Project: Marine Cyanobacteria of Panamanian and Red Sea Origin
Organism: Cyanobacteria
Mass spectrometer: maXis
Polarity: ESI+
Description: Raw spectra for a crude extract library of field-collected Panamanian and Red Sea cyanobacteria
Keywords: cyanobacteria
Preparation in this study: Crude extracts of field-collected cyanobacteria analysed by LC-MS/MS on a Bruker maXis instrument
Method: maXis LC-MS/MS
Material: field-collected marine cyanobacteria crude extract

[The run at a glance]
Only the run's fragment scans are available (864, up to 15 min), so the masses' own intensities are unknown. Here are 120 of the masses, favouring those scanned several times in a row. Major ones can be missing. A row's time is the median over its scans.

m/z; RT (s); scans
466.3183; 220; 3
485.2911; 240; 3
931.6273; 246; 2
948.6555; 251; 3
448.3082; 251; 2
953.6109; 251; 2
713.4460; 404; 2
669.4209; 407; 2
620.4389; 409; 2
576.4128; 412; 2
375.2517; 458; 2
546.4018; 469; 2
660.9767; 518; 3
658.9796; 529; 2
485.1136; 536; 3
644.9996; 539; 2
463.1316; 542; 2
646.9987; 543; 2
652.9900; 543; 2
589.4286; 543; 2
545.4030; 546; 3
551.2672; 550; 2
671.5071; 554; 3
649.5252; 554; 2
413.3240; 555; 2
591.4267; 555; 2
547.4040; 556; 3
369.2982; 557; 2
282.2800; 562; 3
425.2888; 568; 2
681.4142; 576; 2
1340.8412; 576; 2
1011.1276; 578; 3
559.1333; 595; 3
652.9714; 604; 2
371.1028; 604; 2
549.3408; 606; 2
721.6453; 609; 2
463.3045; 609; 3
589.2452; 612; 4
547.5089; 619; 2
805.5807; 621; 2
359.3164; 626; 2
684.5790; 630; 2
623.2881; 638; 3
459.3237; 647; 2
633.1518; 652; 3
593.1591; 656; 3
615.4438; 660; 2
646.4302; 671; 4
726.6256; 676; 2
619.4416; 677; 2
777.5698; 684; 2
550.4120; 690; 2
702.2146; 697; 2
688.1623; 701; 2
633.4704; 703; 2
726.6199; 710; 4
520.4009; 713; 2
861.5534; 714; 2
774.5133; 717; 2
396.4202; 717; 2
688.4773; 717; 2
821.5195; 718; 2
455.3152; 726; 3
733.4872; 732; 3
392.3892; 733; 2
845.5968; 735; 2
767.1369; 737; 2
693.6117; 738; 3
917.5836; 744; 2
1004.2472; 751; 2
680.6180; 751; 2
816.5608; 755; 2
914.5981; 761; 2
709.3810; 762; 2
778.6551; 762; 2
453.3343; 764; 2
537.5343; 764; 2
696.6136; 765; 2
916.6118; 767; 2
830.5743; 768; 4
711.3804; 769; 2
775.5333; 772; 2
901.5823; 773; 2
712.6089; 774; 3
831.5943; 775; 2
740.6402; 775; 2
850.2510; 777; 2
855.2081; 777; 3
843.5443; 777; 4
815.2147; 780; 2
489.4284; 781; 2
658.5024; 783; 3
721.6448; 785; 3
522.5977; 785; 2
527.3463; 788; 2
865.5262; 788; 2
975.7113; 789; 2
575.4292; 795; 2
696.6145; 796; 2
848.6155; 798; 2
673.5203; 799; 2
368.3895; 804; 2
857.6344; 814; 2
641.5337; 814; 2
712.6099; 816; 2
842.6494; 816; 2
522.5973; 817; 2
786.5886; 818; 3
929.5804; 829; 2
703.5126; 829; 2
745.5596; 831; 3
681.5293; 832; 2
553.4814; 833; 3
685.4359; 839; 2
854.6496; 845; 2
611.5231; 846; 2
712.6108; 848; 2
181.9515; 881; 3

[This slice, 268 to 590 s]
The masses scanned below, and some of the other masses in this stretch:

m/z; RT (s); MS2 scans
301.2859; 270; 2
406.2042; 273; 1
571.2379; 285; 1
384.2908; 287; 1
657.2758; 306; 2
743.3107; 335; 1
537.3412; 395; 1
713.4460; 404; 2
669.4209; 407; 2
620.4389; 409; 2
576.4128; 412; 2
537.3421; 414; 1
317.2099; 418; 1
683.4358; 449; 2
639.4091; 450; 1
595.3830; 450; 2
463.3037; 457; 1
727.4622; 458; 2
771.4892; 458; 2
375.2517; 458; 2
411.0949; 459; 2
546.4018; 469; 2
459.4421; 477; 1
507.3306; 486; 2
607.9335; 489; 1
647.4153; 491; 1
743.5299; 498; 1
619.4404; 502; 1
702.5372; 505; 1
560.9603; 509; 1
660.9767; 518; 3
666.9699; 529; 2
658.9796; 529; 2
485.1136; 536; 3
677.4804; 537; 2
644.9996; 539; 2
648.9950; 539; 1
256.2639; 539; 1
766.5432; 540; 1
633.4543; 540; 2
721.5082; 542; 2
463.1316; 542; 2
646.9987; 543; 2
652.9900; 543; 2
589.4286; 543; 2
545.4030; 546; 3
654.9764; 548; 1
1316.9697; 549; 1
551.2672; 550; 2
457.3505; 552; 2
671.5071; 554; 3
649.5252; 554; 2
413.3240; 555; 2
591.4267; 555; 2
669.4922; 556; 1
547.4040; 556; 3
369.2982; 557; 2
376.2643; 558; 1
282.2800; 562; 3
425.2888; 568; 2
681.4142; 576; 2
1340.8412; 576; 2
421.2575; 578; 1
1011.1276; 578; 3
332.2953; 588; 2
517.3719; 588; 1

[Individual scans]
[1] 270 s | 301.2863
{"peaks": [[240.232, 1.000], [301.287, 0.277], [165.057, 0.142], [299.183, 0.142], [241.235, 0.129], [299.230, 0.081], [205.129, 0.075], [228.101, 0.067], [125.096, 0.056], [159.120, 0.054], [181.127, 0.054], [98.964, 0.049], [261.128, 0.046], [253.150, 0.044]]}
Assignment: Tentative composition C17H37N2O2+. Confidence 0.51.
Structure candidates for C17H36N2O2 [M+H]+, most likely first: lauramidopropyl dimethylamine oxide, CCCCCCCCCCCC(=O)NCCC[N+](C)(C)[O-] (0.44); other (0.56)

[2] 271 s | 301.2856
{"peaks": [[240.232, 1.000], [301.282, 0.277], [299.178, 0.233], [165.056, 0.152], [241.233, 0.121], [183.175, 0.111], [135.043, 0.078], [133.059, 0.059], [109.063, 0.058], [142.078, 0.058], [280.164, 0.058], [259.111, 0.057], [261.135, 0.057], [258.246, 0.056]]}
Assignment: [M+H]+ of C17H36N2O2; a weak lead is lauramidopropyl dimethylamine oxide, CCCCCCCCCCCC(=O)NCCC[N+](C)(C)[O-] or something close to it. Confidence 0.56.

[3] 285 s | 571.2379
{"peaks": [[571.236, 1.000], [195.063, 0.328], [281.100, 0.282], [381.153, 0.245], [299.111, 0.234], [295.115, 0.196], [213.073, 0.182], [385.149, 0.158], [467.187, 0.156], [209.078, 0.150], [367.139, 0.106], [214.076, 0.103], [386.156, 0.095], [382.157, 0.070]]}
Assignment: Likely formula C25H40O13 ([M+Na]+, ion C25H40NaO13+). A better scan would help confirm this. Confidence 0.78.
Structure candidates for C25H40O13 [M+Na]+, most likely first: COC(=O)CC(C)OC(=O)CC(C)OC(=O)CC(C)OC(=O)CC(C)OC(=O)CC(C)OC(=O)CC(C)O (in silico) (0.13); CCC(O)C(=O)OC(CC)C(=O)OC(CC)C(=O)OC(CC)C(=O)OC(CC)C(=O)OC(CC)C(=O)OC (0.03); other (0.84)

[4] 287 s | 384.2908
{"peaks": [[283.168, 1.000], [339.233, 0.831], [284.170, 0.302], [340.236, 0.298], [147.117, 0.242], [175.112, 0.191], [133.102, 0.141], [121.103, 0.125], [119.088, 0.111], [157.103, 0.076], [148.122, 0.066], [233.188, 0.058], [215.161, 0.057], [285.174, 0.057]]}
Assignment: Peaks explained: 339.233 C23H31O2+, 283.168 C19H23O2+, 175.112 C12H15O+, 147.117 C11H15+, 133.102 C10H13+, 121.103 C9H13+. Composition C25H38NO2+; not identified further. Confidence 0.97. Class: Benzene and substituted derivatives.

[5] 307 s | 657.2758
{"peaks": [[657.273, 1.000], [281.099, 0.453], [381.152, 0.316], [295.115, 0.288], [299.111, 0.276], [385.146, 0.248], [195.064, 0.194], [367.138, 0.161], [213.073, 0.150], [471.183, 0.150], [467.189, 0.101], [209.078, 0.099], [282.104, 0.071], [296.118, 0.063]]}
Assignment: Fragment formulas: 213.073 C8H14NaO5+, 209.078 C9H14NaO4+. Likely formula C29H46O15 ([M+Na]+, ion C29H46NaO15+). Confidence 0.97. Class: Carboxylic acids and derivatives.
Structure candidates for C29H46O15 [M+Na]+, most likely first: COC(=O)CC(C)OC(=O)CC(C)OC(=O)CC(C)OC(=O)CC(C)OC(=O)CC(C)OC(=O)CC(C)OC(=O)CC(C)O (in silico) (0.18); other (0.82)

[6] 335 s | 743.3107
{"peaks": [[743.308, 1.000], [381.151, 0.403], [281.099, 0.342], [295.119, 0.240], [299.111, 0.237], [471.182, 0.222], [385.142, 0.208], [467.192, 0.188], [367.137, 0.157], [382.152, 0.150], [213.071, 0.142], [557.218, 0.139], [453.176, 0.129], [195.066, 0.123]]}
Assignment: Likely formula C33H52O17 ([M+Na]+, ion C33H52NaO17+). Confidence 0.95. Class: Carboxylic acids and derivatives.
Structure candidates for C33H52O17 [M+Na]+, most likely first: COC(=O)CC(C)OC(=O)CC(C)OC(=O)CC(C)OC(=O)CC(C)OC(=O)CC(C)OC(=O)CC(C)OC(=O)CC(C)OC(=O)CC(C)O (in silico) (0.16); other (0.84)

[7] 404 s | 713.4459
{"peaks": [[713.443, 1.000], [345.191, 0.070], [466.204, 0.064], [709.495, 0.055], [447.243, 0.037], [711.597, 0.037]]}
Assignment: Likely formula C36H66O12 ([M+Na]+, ion C36H66NaO12+). Another ion of the same compound would help confirm this. Confidence 0.74.

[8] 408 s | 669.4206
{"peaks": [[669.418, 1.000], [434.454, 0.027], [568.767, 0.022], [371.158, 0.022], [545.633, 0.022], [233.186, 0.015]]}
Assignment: Composition C34H62NaO11+; not identified further. Another ion of the same compound would help confirm this.

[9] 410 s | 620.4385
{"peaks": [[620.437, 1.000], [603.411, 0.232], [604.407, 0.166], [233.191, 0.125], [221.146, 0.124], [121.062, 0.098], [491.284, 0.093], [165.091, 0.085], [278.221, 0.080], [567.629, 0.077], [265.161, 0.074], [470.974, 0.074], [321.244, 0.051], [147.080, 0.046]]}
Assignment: Precursor loses NH3 to 603.411. Tentative composition C32H62NO10+. A better scan would help confirm this. Confidence 0.83.

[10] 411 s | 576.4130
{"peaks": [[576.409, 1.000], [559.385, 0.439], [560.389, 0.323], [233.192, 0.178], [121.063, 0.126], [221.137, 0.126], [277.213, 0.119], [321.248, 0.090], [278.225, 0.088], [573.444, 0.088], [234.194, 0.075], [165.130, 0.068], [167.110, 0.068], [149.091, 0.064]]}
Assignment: Assigned ions: 559.385 C30H55O9+, 233.192 C16H25O+, 221.137 C10H21O5+. Composition C30H58NO9+; not identified further. Confidence 1.00. Class: Benzene and substituted derivatives.

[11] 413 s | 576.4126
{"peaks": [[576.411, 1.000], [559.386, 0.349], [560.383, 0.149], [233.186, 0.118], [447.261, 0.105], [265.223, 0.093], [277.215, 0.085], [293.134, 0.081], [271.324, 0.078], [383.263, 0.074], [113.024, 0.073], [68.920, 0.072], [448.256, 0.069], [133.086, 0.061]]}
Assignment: Precursor loses NH3 to 559.386. Composition C30H58NO9+; not identified further. Confidence 0.98. Class: Benzene and substituted derivatives. A better scan would help confirm this.

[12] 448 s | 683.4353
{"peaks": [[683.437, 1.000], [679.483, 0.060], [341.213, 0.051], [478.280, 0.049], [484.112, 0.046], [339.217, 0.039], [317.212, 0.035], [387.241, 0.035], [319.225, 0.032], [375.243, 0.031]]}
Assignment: Tentative composition C35H64NaO11+. Another ion of the same compound would help confirm this. Confidence 0.62.

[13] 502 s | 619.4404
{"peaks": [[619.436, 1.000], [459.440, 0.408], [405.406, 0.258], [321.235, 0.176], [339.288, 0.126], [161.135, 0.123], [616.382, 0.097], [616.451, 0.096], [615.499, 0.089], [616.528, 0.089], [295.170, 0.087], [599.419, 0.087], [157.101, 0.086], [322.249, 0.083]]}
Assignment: Tentative composition C31H64NaO10+. Another ion of the same compound would help confirm this.

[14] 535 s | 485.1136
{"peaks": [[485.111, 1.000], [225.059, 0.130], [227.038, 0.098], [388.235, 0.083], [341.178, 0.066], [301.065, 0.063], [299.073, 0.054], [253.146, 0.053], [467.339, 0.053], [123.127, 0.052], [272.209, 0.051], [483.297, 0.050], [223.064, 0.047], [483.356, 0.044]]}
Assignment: Tentative composition C23H21F3N2NaO3S+. Another ion of the same compound would help confirm this. Confidence 0.57.

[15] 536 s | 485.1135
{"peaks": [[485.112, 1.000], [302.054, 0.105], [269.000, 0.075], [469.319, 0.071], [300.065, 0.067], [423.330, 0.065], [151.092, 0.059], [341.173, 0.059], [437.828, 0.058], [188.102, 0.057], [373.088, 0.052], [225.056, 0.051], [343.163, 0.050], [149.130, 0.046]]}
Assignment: Tentative composition C23H21F3N2NaO3S+. Another ion of the same compound would help confirm this. Confidence 0.53.

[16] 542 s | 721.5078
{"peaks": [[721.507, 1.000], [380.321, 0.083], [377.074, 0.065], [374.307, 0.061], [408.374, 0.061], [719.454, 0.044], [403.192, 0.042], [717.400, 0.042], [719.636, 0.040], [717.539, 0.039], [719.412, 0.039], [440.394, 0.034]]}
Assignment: Tentative composition C38H74O10P+. A better scan would help confirm this.

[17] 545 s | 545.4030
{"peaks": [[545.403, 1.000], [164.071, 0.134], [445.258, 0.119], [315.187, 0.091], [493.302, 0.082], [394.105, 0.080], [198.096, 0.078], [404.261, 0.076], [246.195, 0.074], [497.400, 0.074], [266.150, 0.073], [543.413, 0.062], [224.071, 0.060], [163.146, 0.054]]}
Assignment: Tentative composition C28H58NaO8+. Another ion of the same compound would help confirm this.

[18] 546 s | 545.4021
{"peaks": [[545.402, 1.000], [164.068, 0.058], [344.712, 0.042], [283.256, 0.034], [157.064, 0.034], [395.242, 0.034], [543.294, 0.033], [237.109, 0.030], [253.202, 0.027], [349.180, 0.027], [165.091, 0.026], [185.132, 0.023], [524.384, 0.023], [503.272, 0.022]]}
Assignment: Tentative composition C28H58NaO8+. Another ion of the same compound would help confirm this.

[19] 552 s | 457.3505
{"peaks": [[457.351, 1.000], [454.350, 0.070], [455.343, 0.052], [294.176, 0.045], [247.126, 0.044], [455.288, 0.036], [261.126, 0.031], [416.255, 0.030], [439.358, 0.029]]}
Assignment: Tentative composition C24H50NaO6+. Another ion of the same compound would help confirm this.

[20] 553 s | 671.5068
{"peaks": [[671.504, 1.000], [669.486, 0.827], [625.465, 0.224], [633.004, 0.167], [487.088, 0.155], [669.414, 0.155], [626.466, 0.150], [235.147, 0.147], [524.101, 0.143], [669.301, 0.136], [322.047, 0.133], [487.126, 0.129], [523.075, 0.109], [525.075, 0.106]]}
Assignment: Precursor loses C2H6O to 625.465. Composition C36H72NaO9+; not identified further. Another ion of the same compound would help confirm this.

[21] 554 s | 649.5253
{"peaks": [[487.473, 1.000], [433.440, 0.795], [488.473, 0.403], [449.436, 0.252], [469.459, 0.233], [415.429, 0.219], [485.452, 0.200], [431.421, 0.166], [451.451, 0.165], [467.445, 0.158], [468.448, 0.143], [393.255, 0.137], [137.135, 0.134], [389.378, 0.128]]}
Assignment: Precursor loses C6H10O5 to 487.473, C6H12O6 to 469.459. Likely formula C36H72O9 ([M+H]+, ion C36H73O9+). Some main peaks are unassigned, so the spectrum may be mixed.

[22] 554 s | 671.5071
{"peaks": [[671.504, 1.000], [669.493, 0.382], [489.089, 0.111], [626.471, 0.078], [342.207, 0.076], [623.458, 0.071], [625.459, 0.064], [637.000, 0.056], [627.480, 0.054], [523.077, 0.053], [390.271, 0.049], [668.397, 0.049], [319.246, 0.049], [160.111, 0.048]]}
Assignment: Elutes with scan 21, and together they fit one molecule, C36H72O9, as [M+H]+ there and [M+Na]+ here. The ion is then C36H72NaO9+.

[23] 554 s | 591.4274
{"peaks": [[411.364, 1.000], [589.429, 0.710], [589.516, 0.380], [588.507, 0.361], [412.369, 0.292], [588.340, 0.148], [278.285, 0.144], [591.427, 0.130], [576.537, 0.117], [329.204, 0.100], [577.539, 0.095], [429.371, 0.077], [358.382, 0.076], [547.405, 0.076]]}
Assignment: Precursor loses C6H12O6 to 411.364. Tentative composition C35H59O7+. A better scan would help confirm this. Some main peaks are unassigned, so the spectrum may be mixed.

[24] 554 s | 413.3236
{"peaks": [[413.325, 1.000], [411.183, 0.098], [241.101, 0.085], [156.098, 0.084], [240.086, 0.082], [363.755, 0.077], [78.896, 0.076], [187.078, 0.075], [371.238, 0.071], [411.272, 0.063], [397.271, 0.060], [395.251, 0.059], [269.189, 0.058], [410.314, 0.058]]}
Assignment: Tentative composition C22H46NaO5+. Another ion of the same compound would help confirm this.

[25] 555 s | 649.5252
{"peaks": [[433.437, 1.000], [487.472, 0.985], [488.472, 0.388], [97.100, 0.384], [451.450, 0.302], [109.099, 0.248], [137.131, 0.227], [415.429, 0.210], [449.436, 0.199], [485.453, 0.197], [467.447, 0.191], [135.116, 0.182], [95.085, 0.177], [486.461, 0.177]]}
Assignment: Precursor loses C6H10O5 to 487.472. Likely formula C36H72O9 ([M+H]+, ion C36H73O9+). Confidence 0.89. Class: Fatty Acyls.
Structure candidates for C36H72O9 [M+H]+, most likely first: 1-(O-glucopyranosyl)-(1,3R,27S,29R)-triacontanetetrol, CC(O)CC(O)CCCCCCCCCCCCCCCCCCCCCCCC(O)CCOC1OC(CO)C(O)C(O)C1O (0.44); other (0.56)

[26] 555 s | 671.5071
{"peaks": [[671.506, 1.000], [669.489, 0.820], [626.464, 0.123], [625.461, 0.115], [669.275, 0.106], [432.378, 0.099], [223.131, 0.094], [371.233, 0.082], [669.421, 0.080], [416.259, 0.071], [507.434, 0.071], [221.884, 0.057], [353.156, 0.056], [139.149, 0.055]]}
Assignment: Elutes with scan 21, and together they fit one molecule, C36H72O9, as [M+H]+ there and [M+Na]+ here. The ion is then C36H72NaO9+.

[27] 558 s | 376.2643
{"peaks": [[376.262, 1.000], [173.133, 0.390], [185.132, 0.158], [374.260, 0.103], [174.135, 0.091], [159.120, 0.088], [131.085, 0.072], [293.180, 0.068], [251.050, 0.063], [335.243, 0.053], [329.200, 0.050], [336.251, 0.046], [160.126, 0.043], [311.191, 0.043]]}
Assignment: Tentative composition C26H34NO+. Confidence 0.58.
Structure candidates for C26H33NO [M+H]+, most likely first: CC(C)c1ccc2c(c1)CCC1C(C)(C(=O)Nc3ccccc3)CCCC21C (0.21); other (0.79)

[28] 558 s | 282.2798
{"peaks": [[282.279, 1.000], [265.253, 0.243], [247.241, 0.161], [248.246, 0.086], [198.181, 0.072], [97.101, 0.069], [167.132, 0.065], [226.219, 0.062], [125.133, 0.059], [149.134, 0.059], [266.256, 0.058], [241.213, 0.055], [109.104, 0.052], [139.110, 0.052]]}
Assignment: Precursor loses NH3 to 265.253, H2O + NH3 to 247.241, C4H8 to 226.219. Probably FA 18:1 amide, C18H35NO, as [M+H]+.

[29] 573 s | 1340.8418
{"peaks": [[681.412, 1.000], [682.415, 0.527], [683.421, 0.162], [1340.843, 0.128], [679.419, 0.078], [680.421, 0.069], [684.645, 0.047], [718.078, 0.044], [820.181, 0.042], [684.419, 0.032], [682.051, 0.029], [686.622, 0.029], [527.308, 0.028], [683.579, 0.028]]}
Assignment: Tentative composition C84H116NaO12+. The selected precursor is its M+1 isotope peak.

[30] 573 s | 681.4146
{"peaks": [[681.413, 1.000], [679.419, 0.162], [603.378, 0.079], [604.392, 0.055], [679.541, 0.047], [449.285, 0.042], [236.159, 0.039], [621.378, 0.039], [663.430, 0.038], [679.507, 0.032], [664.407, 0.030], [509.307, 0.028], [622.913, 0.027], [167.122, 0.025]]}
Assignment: Composition C42H58NaO6+; not identified further. Confidence 0.98. Class: Prenol lipids. Another ion of the same compound would help confirm this.

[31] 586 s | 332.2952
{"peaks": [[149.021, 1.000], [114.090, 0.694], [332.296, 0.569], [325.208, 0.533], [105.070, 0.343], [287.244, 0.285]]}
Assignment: Composition C22H38NO+; not identified further. A better scan would help confirm this.

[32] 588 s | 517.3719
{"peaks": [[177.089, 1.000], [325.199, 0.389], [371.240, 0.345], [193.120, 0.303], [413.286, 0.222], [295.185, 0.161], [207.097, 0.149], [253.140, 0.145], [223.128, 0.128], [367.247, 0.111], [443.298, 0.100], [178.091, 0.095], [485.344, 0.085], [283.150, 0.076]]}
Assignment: Tentative composition C24H49N6O6+. Confidence 0.70.
Structure candidates for C24H48N6O6 [M+H]+, most likely first: CCCCOCN(COC)c1nc(N(COC)COCCCC)nc(N(COC)COCCCC)n1 (0.16); other (0.84)

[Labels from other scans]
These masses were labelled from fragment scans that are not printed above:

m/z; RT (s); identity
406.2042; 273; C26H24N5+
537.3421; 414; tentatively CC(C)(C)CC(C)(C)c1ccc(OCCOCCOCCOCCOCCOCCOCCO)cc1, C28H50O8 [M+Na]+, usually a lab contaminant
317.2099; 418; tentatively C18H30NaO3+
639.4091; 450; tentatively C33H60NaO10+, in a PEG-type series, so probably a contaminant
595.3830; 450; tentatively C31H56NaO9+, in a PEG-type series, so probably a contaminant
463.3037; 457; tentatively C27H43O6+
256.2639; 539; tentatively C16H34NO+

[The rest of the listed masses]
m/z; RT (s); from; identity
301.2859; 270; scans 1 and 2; tentatively lauramidopropyl dimethylamine oxide or an isomer, C17H36N2O2 [M+H]+, usually a lab contaminant
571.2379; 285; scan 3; probably C25H40O13 [M+Na]+
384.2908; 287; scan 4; C25H38NO2+
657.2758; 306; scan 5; probably C29H46O15 [M+Na]+
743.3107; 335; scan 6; probably C33H52O17 [M+Na]+
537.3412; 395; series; likely an ethoxylated polymer, one of a series 44.026 Da apart in neutral mass
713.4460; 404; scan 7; probably C36H66O12 [M+Na]+, in a PEG-type series, so probably a contaminant
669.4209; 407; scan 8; probably C34H62NaO11+, in a PEG-type series, so probably a contaminant
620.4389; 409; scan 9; tentatively C32H62NO10+
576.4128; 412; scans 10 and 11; C30H58NO9+
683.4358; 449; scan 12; tentatively C35H64NaO11+, in a PEG-type series, so probably a contaminant
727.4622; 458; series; likely an ethoxylated polymer, one of a series 44.026 Da apart in neutral mass
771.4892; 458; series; likely an ethoxylated polymer, one of a series 44.026 Da apart in neutral mass
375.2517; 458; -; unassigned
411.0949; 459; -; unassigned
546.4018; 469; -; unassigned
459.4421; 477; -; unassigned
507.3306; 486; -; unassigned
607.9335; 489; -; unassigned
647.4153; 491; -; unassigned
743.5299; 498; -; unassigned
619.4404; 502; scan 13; tentatively C31H64NaO10+
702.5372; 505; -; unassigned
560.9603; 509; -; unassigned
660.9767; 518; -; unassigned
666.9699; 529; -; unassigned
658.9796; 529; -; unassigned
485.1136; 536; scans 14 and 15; tentatively C23H21F3N2NaO3S+
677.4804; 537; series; likely an ethoxylated polymer, one of a series 44.026 Da apart in neutral mass
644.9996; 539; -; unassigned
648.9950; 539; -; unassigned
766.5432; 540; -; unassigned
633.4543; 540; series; likely an ethoxylated polymer, one of a series 44.026 Da apart in neutral mass
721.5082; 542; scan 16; tentatively C38H74O10P+, in a PEG-type series, so probably a contaminant
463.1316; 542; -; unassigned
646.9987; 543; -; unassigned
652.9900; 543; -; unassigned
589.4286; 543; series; likely an ethoxylated polymer, one of a series 44.026 Da apart in neutral mass
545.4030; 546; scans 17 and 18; tentatively C28H58NaO8+, in a PEG-type series, so probably a contaminant
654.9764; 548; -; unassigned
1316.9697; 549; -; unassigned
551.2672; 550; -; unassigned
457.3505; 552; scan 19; tentatively C24H50NaO6+
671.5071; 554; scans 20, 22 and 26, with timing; probably [M+Na]+ of the molecule that gives 649.5252 (C36H72O9)
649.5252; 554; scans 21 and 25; probably C36H72O9 [M+H]+ (the spectrum may be mixed)
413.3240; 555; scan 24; tentatively C22H46NaO5+
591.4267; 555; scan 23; tentatively C35H59O7+ (the spectrum may be mixed)
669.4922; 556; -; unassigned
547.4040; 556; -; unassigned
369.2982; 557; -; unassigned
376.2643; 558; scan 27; tentatively C26H34NO+
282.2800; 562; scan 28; likely FA 18:1 amide, C18H35NO [M+H]+, usually a lab contaminant
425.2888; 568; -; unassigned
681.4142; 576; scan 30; probably C42H58NaO6+
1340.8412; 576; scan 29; perhaps an isotope peak of C84H116NaO12+
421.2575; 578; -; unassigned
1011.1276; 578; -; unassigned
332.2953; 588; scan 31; probably C22H38NO+
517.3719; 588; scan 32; tentatively C24H49N6O6+

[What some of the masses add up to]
- At 554 s, 2 masses probably come from one molecule, C36H72O9: 649.5252 [M+H]+ and 671.5071 [M+Na]+.